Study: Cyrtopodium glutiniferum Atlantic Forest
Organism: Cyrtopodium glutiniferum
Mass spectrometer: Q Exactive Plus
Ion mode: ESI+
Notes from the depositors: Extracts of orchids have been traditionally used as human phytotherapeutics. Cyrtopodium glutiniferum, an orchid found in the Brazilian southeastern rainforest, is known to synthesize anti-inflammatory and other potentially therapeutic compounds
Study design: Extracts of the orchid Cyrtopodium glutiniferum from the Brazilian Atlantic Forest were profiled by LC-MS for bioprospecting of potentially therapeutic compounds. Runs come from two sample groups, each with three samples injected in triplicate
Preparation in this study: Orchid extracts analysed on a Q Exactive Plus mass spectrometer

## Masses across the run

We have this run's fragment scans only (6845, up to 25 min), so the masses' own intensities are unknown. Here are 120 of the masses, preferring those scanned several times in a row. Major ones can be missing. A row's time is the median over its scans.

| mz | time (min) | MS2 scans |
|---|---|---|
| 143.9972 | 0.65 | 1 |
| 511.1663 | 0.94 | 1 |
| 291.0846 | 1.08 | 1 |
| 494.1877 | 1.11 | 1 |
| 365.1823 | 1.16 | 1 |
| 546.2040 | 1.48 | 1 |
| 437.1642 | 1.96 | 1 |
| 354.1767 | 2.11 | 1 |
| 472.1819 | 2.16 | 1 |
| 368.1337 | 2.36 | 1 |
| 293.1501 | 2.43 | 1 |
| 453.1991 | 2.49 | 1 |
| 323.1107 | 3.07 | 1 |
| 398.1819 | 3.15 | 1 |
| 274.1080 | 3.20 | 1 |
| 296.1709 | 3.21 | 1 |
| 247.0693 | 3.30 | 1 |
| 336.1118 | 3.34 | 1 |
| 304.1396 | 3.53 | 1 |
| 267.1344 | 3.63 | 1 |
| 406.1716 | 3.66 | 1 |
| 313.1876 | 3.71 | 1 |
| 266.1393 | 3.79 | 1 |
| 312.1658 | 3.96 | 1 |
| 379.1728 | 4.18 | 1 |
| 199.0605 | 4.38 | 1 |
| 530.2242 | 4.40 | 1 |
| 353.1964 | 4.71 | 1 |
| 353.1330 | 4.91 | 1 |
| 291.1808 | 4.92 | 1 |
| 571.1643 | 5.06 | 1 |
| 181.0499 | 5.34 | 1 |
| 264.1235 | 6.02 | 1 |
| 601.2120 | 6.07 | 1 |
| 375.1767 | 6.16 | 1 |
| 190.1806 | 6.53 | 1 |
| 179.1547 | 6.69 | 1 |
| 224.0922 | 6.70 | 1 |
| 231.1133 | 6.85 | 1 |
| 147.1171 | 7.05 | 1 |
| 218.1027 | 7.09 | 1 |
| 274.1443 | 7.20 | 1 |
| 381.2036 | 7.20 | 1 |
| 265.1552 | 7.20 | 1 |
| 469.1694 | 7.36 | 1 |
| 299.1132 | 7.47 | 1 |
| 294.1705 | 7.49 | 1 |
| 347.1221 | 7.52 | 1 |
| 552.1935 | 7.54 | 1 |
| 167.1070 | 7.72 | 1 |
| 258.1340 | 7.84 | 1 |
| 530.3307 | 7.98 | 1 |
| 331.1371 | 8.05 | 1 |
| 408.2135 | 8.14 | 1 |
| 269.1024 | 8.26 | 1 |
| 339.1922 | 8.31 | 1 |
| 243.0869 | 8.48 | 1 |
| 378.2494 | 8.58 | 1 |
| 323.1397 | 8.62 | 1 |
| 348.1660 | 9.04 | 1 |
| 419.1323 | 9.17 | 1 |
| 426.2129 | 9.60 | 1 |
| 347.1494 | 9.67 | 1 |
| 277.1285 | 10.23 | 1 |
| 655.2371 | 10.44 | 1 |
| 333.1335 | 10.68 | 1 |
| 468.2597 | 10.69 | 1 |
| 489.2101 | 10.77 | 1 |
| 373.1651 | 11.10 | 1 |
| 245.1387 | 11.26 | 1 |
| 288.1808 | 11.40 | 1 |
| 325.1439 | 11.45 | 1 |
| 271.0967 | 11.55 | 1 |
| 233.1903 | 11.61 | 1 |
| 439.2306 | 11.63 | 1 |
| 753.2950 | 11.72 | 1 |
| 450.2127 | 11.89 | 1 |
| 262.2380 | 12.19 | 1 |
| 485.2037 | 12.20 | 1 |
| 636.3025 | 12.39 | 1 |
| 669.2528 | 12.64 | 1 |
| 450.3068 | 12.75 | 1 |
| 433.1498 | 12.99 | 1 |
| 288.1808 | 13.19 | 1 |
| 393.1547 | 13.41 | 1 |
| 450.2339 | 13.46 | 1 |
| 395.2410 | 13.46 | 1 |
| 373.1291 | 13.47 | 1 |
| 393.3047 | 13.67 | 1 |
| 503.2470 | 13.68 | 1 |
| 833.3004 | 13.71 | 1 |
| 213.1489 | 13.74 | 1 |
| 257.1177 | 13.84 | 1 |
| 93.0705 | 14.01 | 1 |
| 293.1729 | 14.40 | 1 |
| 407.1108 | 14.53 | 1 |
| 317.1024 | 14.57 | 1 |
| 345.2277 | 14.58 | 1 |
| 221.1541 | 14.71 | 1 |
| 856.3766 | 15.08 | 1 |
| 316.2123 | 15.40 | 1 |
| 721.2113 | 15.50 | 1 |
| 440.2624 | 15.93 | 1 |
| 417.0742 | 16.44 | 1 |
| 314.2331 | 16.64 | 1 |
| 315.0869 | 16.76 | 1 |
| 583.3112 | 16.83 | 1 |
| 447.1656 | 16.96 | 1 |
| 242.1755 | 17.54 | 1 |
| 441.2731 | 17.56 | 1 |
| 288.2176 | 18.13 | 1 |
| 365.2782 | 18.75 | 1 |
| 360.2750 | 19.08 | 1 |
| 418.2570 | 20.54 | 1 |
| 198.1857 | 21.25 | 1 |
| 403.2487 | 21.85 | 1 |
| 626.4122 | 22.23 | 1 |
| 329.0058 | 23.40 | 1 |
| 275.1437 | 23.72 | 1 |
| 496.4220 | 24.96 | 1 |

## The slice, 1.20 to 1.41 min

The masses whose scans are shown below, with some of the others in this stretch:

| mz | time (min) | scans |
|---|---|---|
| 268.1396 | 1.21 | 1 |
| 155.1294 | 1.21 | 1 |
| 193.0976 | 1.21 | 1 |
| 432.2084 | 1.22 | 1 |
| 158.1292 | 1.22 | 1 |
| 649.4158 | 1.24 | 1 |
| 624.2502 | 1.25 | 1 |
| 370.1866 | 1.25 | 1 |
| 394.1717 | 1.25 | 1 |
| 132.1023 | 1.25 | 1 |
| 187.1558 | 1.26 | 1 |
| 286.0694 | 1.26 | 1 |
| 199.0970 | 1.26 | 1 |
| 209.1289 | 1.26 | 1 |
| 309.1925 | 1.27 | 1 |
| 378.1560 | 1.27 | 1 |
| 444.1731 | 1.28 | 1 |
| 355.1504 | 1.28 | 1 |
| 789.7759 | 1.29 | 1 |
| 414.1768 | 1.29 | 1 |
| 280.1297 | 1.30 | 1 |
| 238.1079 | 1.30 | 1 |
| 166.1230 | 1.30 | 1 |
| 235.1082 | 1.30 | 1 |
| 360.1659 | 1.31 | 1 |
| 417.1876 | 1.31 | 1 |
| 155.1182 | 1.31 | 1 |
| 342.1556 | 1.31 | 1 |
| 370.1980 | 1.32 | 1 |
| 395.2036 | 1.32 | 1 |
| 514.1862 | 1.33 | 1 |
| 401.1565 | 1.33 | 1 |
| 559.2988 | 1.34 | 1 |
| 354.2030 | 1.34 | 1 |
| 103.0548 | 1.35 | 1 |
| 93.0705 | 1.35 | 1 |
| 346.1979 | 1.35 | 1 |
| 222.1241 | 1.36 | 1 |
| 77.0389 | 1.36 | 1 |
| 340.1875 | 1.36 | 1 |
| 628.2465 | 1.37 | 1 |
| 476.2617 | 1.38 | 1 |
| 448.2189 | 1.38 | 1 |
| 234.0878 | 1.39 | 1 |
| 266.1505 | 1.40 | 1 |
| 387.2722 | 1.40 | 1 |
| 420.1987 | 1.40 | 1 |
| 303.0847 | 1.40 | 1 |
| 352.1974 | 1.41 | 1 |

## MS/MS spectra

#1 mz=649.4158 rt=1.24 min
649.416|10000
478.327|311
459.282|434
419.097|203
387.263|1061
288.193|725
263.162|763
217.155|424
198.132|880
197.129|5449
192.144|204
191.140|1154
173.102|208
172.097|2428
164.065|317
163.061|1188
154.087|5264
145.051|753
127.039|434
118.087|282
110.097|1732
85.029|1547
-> Low-mass fragments fit 163.061 C6H11O5+, 154.087 C8H12NO2+, 145.051 C6H9O4+, 127.039 C6H7O3+, 118.087 C5H12NO2+, 110.097 C7H12N+, 85.029 C4H5O2+. Commonly read as 163.061 (hexose oxonium), though other structures fit.

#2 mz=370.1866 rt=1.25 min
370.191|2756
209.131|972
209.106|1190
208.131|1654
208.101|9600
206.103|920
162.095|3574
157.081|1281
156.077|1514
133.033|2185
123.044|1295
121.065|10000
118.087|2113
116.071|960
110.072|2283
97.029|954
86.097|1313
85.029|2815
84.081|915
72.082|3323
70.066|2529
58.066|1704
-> Ion formula probably C18H28NO7+.
Peak assignments:
- m/z 58.066 C3H8N+
- m/z 70.066 C4H8N+
- m/z 72.082 C4H10N+
- m/z 84.081 C5H10N+
- m/z 85.029 C4H5O2+
- m/z 86.097 C5H12N+
- m/z 97.029 C5H5O2+
- m/z 116.071 C5H10NO2+
- m/z 118.087 C5H12NO2+
- m/z 121.065 C8H9O+
- m/z 123.044 C7H7O2+
- m/z 206.103 C8H16NO5+
- m/z 370.191 C18H28NO7+ precursor

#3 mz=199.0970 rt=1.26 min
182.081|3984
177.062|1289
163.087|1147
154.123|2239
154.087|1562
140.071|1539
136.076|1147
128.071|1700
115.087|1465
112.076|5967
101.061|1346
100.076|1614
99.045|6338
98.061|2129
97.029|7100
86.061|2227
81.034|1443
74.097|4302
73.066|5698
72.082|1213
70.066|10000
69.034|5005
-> Low-mass fragments fit 154.087 C8H12NO2+, 140.071 C7H10NO2+, 136.076 C8H10NO+, 128.071 C6H10NO2+, 101.061 C5H9O2+, 99.045 C5H7O2+, 97.029 C5H5O2+, 81.034 C5H5O+, 73.066 C4H9O+, 70.066 C4H8N+, 69.034 C4H5O+. Commonly read as 70.066 (proline immonium), though other structures fit.

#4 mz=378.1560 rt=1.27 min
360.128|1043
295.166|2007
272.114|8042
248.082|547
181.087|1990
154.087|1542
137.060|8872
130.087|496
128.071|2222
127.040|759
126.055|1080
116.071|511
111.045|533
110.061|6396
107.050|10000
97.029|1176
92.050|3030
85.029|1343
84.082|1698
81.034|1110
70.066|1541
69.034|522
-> Ion C19H24NO7+, likely [M+H]+ of C19H23NO7; structure open.
Peak assignments:
- m/z 69.034 C4H5O+
- m/z 70.066 C4H8N+
- m/z 81.034 C5H5O+
- m/z 84.082 C5H10N+
- m/z 85.029 C4H5O2+
- m/z 92.050 C6H6N+
- m/z 97.029 C5H5O2+
- m/z 107.050 C7H7O+
- m/z 110.061 C6H8NO+
- m/z 111.045 C6H7O2+
- m/z 116.071 C5H10NO2+
- m/z 126.055 C6H8NO2+
- m/z 127.040 C6H7O3+
- m/z 128.071 C6H10NO2+
- m/z 130.087 C6H12NO2+
- m/z 137.060 C8H9O2+
- m/z 154.087 C8H12NO2+
- m/z 181.087 C10H13O3+
- m/z 272.114 C12H18NO6+

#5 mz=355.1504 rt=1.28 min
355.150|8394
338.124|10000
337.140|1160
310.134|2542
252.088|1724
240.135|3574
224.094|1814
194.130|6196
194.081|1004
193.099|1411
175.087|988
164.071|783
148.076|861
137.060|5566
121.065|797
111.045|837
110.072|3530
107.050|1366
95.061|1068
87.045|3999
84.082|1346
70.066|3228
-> Ion formula probably C16H23N2O7+.
Peak assignments:
- m/z 70.066 C4H8N+
- m/z 84.082 C5H10N+
- m/z 87.045 C4H7O2+
- m/z 95.061 C5H7N2+
- m/z 107.050 C7H7O+
- m/z 111.045 C6H7O2+
- m/z 121.065 C8H9O+
- m/z 137.060 C8H9O2+
- m/z 148.076 C9H10NO+
- m/z 164.071 C9H10NO2+
- m/z 175.087 C10H11N2O+
- m/z 193.099 C10H13N2O2+
- m/z 194.081 C10H12NO3+
- m/z 224.094 C11H14NO4+
- m/z 252.088 C12H14NO5+
- m/z 338.124 C16H20NO7+ (NH3 lost)
- m/z 355.150 C16H23N2O7+ precursor

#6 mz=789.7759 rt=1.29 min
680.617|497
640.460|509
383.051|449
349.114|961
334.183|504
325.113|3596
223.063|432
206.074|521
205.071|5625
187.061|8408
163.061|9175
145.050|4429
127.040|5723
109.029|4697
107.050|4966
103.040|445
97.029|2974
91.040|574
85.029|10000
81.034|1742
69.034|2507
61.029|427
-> Low-mass fragments fit 163.061 C6H11O5+, 127.040 C6H7O3+, 109.029 C6H5O2+, 107.050 C7H7O+, 97.029 C5H5O2+, 91.040 C3H7O3+, 85.029 C4H5O2+, 81.034 C5H5O+, 69.034 C4H5O+. Commonly read as 163.061 (hexose oxonium), though other structures fit.

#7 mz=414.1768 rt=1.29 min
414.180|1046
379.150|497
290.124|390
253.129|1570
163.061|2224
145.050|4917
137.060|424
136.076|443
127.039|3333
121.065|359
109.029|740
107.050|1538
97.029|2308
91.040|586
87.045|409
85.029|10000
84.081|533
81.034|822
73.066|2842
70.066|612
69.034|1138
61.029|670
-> Formula candidates: C19H28NO9+ 0.86. Assuming C19H28NO9+: assigned product ions: 253.129 C10H21O7+, 163.061 C6H11O5+, 145.050 C6H9O4+, 137.060 C8H9O2+, 127.039 C6H7O3+, 109.029 C6H5O2+, 107.050 C7H7O+, 97.029 C5H5O2+, 91.040 C3H7O3+, 87.045 C4H7O2+, 85.029 C4H5O2+, 81.034 C5H5O+, 73.066 C4H9O+, 69.034 C4H5O+, 61.029 C2H5O2+.

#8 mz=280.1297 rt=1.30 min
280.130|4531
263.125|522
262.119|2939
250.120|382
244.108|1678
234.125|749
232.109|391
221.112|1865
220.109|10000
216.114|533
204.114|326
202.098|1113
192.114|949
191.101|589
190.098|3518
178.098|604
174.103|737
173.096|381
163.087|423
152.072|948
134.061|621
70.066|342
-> Ion C13H18N3O4+, likely [M+H]+ of C13H17N3O4; structure open.
Peak assignments:
- m/z 134.061 C8H8NO+
- m/z 152.072 C8H10NO2+
- m/z 163.087 C9H11N2O+
- m/z 174.103 C10H12N3+
- m/z 178.098 C9H12N3O+
- m/z 190.098 C10H12N3O+ (C3H6O3 lost)
- m/z 192.114 C10H14N3O+ (C3H4O3 lost)
- m/z 202.098 C11H12N3O+ (C2H6O3 lost)
- m/z 216.114 C12H14N3O+ (CH2O2 + H2O lost)
- m/z 220.109 C11H14N3O2+ (C2H4O2 lost)
- m/z 234.125 C12H16N3O2+ (CH2O2 lost)
- m/z 244.108 C13H14N3O2+ (2 H2O lost)
- m/z 262.119 C13H16N3O3+ (H2O lost)
- m/z 280.130 C13H18N3O4+ precursor

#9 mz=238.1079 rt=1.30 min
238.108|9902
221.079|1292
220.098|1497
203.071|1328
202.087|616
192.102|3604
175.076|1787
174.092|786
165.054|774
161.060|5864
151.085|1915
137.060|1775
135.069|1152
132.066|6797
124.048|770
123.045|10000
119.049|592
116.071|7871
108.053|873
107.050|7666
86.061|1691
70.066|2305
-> Ion formula C12H16NO4+; adduct and structure open.
Peak assignments:
- m/z 70.066 C4H8N+
- m/z 86.061 C4H8NO+
- m/z 107.050 C7H7O+
- m/z 116.071 C5H10NO2+
- m/z 119.049 C8H7O+
- m/z 123.045 C7H7O2+
- m/z 132.066 C5H10NO3+
- m/z 135.069 C8H9NO+•
- m/z 137.060 C8H9O2+
- m/z 161.060 C10H9O2+ (C2H7NO2 lost)
- m/z 174.092 C11H12NO+ (CH2O2 + H2O lost)
- m/z 175.076 C11H11O2+ (CH5NO2 lost)
- m/z 192.102 C11H14NO2+ (CH2O2 lost)
- m/z 202.087 C12H12NO2+ (2 H2O lost)
- m/z 203.071 C12H11O3+ (H2O + NH3 lost)
- m/z 220.098 C12H14NO3+ (H2O lost)
- m/z 238.108 C12H16NO4+ precursor

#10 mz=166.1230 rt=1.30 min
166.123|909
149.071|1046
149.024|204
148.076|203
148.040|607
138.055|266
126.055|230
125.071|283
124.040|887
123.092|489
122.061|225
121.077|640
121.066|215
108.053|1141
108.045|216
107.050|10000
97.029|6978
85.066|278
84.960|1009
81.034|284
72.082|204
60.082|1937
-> Ion formula C10H16NO+; adduct and structure open.
Peak assignments:
- m/z 60.082 C3H10N+
- m/z 107.050 C7H7O+ (C3H9N lost)
- m/z 166.123 C10H16NO+ precursor

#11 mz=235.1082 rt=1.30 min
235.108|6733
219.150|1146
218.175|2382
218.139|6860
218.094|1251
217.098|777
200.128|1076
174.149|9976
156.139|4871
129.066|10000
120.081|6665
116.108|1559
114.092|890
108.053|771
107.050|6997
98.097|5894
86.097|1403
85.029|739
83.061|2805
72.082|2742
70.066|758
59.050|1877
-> Ion formula C12H15N2O3+; adduct and structure open.
Peak assignments:
- m/z 59.050 C3H7O+
- m/z 70.066 C4H8N+
- m/z 72.082 C4H10N+
- m/z 83.061 C4H7N2+
- m/z 85.029 C4H5O2+
- m/z 98.097 C6H12N+
- m/z 107.050 C7H7O+
- m/z 114.092 C6H12NO+
- m/z 120.081 C8H10N+
- m/z 129.066 C5H9N2O2+
- m/z 217.098 C12H13N2O2+ (H2O lost)
- m/z 235.108 C12H15N2O3+ precursor

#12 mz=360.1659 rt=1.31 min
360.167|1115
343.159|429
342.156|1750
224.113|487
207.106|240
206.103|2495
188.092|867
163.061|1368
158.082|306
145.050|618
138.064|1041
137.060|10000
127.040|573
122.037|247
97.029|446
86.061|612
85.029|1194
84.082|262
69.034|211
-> Ion formula C16H26NO8+; adduct and structure open.
Peak assignments:
- m/z 85.029 C4H5O2+
- m/z 86.061 C4H8NO+
- m/z 97.029 C5H5O2+
- m/z 127.040 C6H7O3+
- m/z 137.060 C8H9O2+
- m/z 145.050 C6H9O4+
- m/z 163.061 C6H11O5+
- m/z 188.092 C8H14NO4+
- m/z 206.103 C8H16NO5+
- m/z 224.113 C8H18NO6+
- m/z 342.156 C16H24NO7+ (H2O lost)
- m/z 360.167 C16H26NO8+ precursor

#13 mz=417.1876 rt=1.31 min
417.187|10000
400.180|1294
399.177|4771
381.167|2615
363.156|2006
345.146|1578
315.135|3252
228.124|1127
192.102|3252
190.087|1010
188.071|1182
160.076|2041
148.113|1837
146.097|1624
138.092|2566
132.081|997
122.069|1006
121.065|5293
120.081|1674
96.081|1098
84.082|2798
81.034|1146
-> Formula only (level 4): C18H28N2O9, [M+H]+.
Peak assignments:
- m/z 81.034 C5H5O+
- m/z 84.082 C5H10N+
- m/z 96.081 C6H10N+
- m/z 120.081 C8H10N+
- m/z 121.065 C8H9O+
- m/z 132.081 C9H10N+
- m/z 138.092 C8H12NO+
- m/z 146.097 C10H12N+
- m/z 148.113 C10H14N+
- m/z 160.076 C10H10NO+
- m/z 188.071 C11H10NO2+
- m/z 190.087 C11H12NO2+
- m/z 192.102 C11H14NO2+
- m/z 228.124 C11H18NO4+
- m/z 315.135 C17H19N2O4+
- m/z 345.146 C18H21N2O5+
- m/z 363.156 C18H23N2O6+ (3 H2O lost)
- m/z 381.167 C18H25N2O7+ (2 H2O lost)
- m/z 399.177 C18H27N2O8+ (H2O lost)
- m/z 417.187 C18H29N2O9+ precursor

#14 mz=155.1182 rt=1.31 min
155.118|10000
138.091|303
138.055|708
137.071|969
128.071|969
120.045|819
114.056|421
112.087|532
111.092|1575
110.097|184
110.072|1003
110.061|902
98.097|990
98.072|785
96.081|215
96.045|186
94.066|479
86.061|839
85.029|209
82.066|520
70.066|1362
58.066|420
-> Ion formula C8H15N2O+; adduct and structure open.
Peak assignments:
- m/z 58.066 C3H8N+ (C5H7NO lost)
- m/z 70.066 C4H8N+ (C4H7NO lost)
- m/z 82.066 C5H8N+ (C3H7NO lost)
- m/z 86.061 C4H8NO+ (C4H7N lost)
- m/z 94.066 C6H8N+ (C2H7NO lost)
- m/z 96.045 C5H6NO+ (C3H9N lost)
- m/z 96.081 C6H10N+ (C2H5NO lost)
- m/z 98.097 C6H12N+ (C2H3NO lost)
- m/z 110.061 C6H8NO+ (C2H7N lost)
- m/z 110.097 C7H12N+ (CH3NO lost)
- m/z 111.092 C6H11N2+ (C2H4O lost)
- m/z 138.091 C8H12NO+ (NH3 lost)
- m/z 155.118 C8H15N2O+ precursor

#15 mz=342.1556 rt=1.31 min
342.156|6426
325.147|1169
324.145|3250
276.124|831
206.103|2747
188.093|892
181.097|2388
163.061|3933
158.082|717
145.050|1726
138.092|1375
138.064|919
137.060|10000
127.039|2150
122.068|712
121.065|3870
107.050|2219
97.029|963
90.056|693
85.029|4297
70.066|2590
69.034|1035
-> Ion formula C16H24NO7+; adduct and structure open.
Peak assignments:
- m/z 69.034 C4H5O+
- m/z 70.066 C4H8N+
- m/z 85.029 C4H5O2+
- m/z 90.056 C3H8NO2+
- m/z 97.029 C5H5O2+
- m/z 107.050 C7H7O+
- m/z 121.065 C8H9O+
- m/z 127.039 C6H7O3+
- m/z 137.060 C8H9O2+
- m/z 138.092 C8H12NO+
- m/z 145.050 C6H9O4+
- m/z 158.082 C7H12NO3+
- m/z 163.061 C6H11O5+
- m/z 188.093 C8H14NO4+
- m/z 206.103 C8H16NO5+
- m/z 276.124 C15H18NO4+
- m/z 342.156 C16H24NO7+ precursor

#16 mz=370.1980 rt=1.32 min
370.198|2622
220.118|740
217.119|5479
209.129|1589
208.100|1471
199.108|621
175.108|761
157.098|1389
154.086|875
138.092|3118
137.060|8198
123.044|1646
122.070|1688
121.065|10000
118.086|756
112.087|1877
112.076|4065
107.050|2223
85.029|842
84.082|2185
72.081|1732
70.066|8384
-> Ion C17H28N3O6+; neutral C17H27N3O6, RDBE 6; structure open.
Peak assignments:
- m/z 70.066 C4H8N+
- m/z 72.081 C4H10N+
- m/z 84.082 C5H10N+
- m/z 85.029 C4H5O2+
- m/z 107.050 C7H7O+
- m/z 112.076 C6H10NO+
- m/z 112.087 C5H10N3+
- m/z 118.086 C5H12NO2+
- m/z 121.065 C8H9O+
- m/z 123.044 C7H7O2+
- m/z 137.060 C8H9O2+
- m/z 138.092 C8H12NO+
- m/z 157.098 C7H13N2O2+
- m/z 175.108 C7H15N2O3+
- m/z 199.108 C9H15N2O3+
- m/z 208.100 C14H12N2+•
- m/z 209.129 C11H17N2O2+
- m/z 217.119 C9H17N2O4+
- m/z 370.198 C17H28N3O6+ precursor

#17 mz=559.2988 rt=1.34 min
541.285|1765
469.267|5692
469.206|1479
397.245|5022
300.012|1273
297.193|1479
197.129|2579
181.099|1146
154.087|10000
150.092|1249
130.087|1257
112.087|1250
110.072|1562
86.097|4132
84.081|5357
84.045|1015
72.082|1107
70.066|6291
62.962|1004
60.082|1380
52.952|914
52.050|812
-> Low-mass fragments fit 154.087 C8H12NO2+, 150.092 C9H12NO+, 130.087 C6H12NO2+, 112.087 C5H10N3+, 110.072 C5H8N3+, 86.097 C5H12N+, 84.081 C5H10N+, 70.066 C4H8N+. Commonly read as 110.072 (histidine immonium), 86.097 (leucine or isoleucine immonium), 84.081 (lysine or pipecolate immonium), though other structures fit.

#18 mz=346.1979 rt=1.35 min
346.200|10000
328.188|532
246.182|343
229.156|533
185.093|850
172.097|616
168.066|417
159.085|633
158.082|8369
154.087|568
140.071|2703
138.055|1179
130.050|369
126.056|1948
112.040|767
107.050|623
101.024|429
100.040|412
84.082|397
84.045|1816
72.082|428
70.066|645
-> Ion C15H28N3O6+, likely [M+H]+ of C15H27N3O6; structure open. Class: Carboxylic acids and derivatives.
Peak assignments:
- m/z 70.066 C4H8N+
- m/z 72.082 C4H10N+
- m/z 84.045 C4H6NO+
- m/z 84.082 C5H10N+
- m/z 100.040 C4H6NO2+
- m/z 101.024 C4H5O3+
- m/z 107.050 C7H7O+
- m/z 112.040 C5H6NO2+
- m/z 126.056 C6H8NO2+
- m/z 130.050 C5H8NO3+
- m/z 138.055 C7H8NO2+
- m/z 140.071 C7H10NO2+
- m/z 154.087 C8H12NO2+
- m/z 158.082 C7H12NO3+
- m/z 168.066 C8H10NO3+
- m/z 172.097 C8H14NO3+
- m/z 185.093 C8H13N2O3+
- m/z 229.156 C11H21N2O3+
- m/z 246.182 C11H24N3O3+
- m/z 328.188 C15H26N3O5+ (H2O lost)
- m/z 346.200 C15H28N3O6+ precursor

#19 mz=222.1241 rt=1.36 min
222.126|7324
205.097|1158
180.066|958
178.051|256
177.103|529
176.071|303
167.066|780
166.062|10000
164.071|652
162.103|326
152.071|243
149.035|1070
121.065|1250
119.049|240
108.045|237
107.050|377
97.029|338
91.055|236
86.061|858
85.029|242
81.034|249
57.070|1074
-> Ion formula probably C11H16N3O2+.
Peak assignments:
- m/z 57.070 C4H9+
- m/z 86.061 C4H8NO+
- m/z 121.065 C8H9O+
- m/z 149.035 C7H5N2O2+ (C4H11N lost)
- m/z 164.071 C9H10NO2+ (C2H6N2 lost)
- m/z 166.062 C7H8N3O2+ (C4H8 lost)
- m/z 177.103 C10H13N2O+ (CH3NO lost)
- m/z 205.097 C11H13N2O2+ (NH3 lost)
- m/z 222.126 C11H16N3O2+ precursor

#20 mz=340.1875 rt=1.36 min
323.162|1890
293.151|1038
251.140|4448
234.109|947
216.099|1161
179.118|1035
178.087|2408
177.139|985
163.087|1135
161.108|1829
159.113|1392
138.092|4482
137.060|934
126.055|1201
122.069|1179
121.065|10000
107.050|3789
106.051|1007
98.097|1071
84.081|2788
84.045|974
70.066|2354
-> Ion formula C16H26N3O5+; adduct and structure open.
Peak assignments:
- m/z 70.066 C4H8N+
- m/z 84.045 C4H6NO+
- m/z 84.081 C5H10N+
- m/z 98.097 C6H12N+
- m/z 106.051 C3H8NO3+
- m/z 107.050 C7H7O+
- m/z 121.065 C8H9O+
- m/z 126.055 C6H8NO2+
- m/z 137.060 C8H9O2+
- m/z 138.092 C8H12NO+
- m/z 159.113 C7H15N2O2+
- m/z 161.108 C10H13N2+
- m/z 163.087 C9H11N2O+
- m/z 177.139 C11H17N2+
- m/z 178.087 C10H12NO2+
- m/z 179.118 C10H15N2O+
- m/z 216.099 C8H14N3O4+
- m/z 234.109 C8H16N3O5+
- m/z 251.140 C13H19N2O3+ (C3H7NO2 lost)
- m/z 293.151 C15H21N2O4+ (CH5NO lost)
- m/z 323.162 C16H23N2O5+ (NH3 lost)

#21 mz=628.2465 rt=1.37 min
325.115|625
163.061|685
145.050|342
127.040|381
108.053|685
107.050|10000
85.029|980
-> Ion C25H42NO17+, likely [M+NH4]+ of C25H38O17; structure open. Class: Organooxygen compounds.
Peak assignments:
- m/z 85.029 C4H5O2+
- m/z 107.050 C7H7O+
- m/z 163.061 C6H11O5+
- m/z 325.115 C12H21O10+

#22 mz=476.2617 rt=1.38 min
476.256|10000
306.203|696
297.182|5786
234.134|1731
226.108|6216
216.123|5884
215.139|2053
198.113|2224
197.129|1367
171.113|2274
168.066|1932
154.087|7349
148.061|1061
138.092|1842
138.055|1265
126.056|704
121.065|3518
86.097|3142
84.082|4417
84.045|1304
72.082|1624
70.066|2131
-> Low-mass fragments fit 171.113 C8H15N2O2+, 168.066 C8H10NO3+, 154.087 C8H12NO2+, 138.092 C8H12NO+, 138.055 C7H8NO2+, 126.056 C6H8NO2+, 121.065 C8H9O+, 86.097 C5H12N+, 84.082 C5H10N+, 84.045 C4H6NO+, 72.082 C4H10N+. Commonly read as 86.097 (leucine or isoleucine immonium), 84.082 (lysine or pipecolate immonium), 84.045 (glutamate or glutamine fragment), though other structures fit.

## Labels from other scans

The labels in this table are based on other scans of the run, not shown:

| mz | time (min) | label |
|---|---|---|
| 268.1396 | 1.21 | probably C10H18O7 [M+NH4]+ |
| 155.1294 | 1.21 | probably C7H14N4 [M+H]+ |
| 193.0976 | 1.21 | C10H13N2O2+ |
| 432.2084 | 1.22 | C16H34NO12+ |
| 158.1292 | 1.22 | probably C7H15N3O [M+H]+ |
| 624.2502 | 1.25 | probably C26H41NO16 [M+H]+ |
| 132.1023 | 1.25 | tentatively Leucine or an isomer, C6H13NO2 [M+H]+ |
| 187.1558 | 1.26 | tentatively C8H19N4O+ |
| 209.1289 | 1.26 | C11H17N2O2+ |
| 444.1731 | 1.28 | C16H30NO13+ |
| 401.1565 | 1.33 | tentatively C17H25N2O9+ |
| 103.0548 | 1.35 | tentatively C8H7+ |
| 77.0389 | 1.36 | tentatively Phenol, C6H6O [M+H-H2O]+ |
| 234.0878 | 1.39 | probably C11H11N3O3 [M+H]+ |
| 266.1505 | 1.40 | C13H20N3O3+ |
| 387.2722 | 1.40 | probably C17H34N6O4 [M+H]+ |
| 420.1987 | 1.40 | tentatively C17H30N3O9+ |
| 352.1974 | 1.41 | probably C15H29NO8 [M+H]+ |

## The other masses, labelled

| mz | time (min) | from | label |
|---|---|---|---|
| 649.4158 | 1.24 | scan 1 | unassigned |
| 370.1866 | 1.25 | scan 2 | tentatively C18H28NO7+ |
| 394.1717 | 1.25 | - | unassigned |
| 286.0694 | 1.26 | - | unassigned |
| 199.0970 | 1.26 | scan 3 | unassigned |
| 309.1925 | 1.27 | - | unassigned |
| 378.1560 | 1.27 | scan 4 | probably C19H23NO7 [M+H]+ |
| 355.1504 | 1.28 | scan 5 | tentatively C16H23N2O7+ |
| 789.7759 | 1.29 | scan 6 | unassigned |
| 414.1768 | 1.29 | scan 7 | unassigned |
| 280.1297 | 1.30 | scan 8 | probably C13H17N3O4 [M+H]+ |
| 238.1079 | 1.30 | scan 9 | C12H16NO4+ |
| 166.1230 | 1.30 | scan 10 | C10H16NO+ |
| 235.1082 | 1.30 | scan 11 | C12H15N2O3+ |
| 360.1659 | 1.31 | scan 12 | C16H26NO8+ |
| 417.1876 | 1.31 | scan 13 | probably C18H28N2O9 [M+H]+ |
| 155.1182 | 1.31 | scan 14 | C8H15N2O+ |
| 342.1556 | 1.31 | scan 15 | C16H24NO7+ |
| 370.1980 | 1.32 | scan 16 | C17H28N3O6+ |
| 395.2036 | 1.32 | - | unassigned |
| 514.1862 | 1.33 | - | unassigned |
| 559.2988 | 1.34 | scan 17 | unassigned |
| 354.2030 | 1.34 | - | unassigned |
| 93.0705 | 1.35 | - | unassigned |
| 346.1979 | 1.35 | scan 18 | probably C15H27N3O6 [M+H]+ |
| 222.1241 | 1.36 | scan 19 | tentatively C11H16N3O2+ |
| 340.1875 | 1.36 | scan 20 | C16H26N3O5+ |
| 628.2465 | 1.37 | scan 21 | probably C25H38O17 [M+NH4]+ |
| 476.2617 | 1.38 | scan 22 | unassigned |
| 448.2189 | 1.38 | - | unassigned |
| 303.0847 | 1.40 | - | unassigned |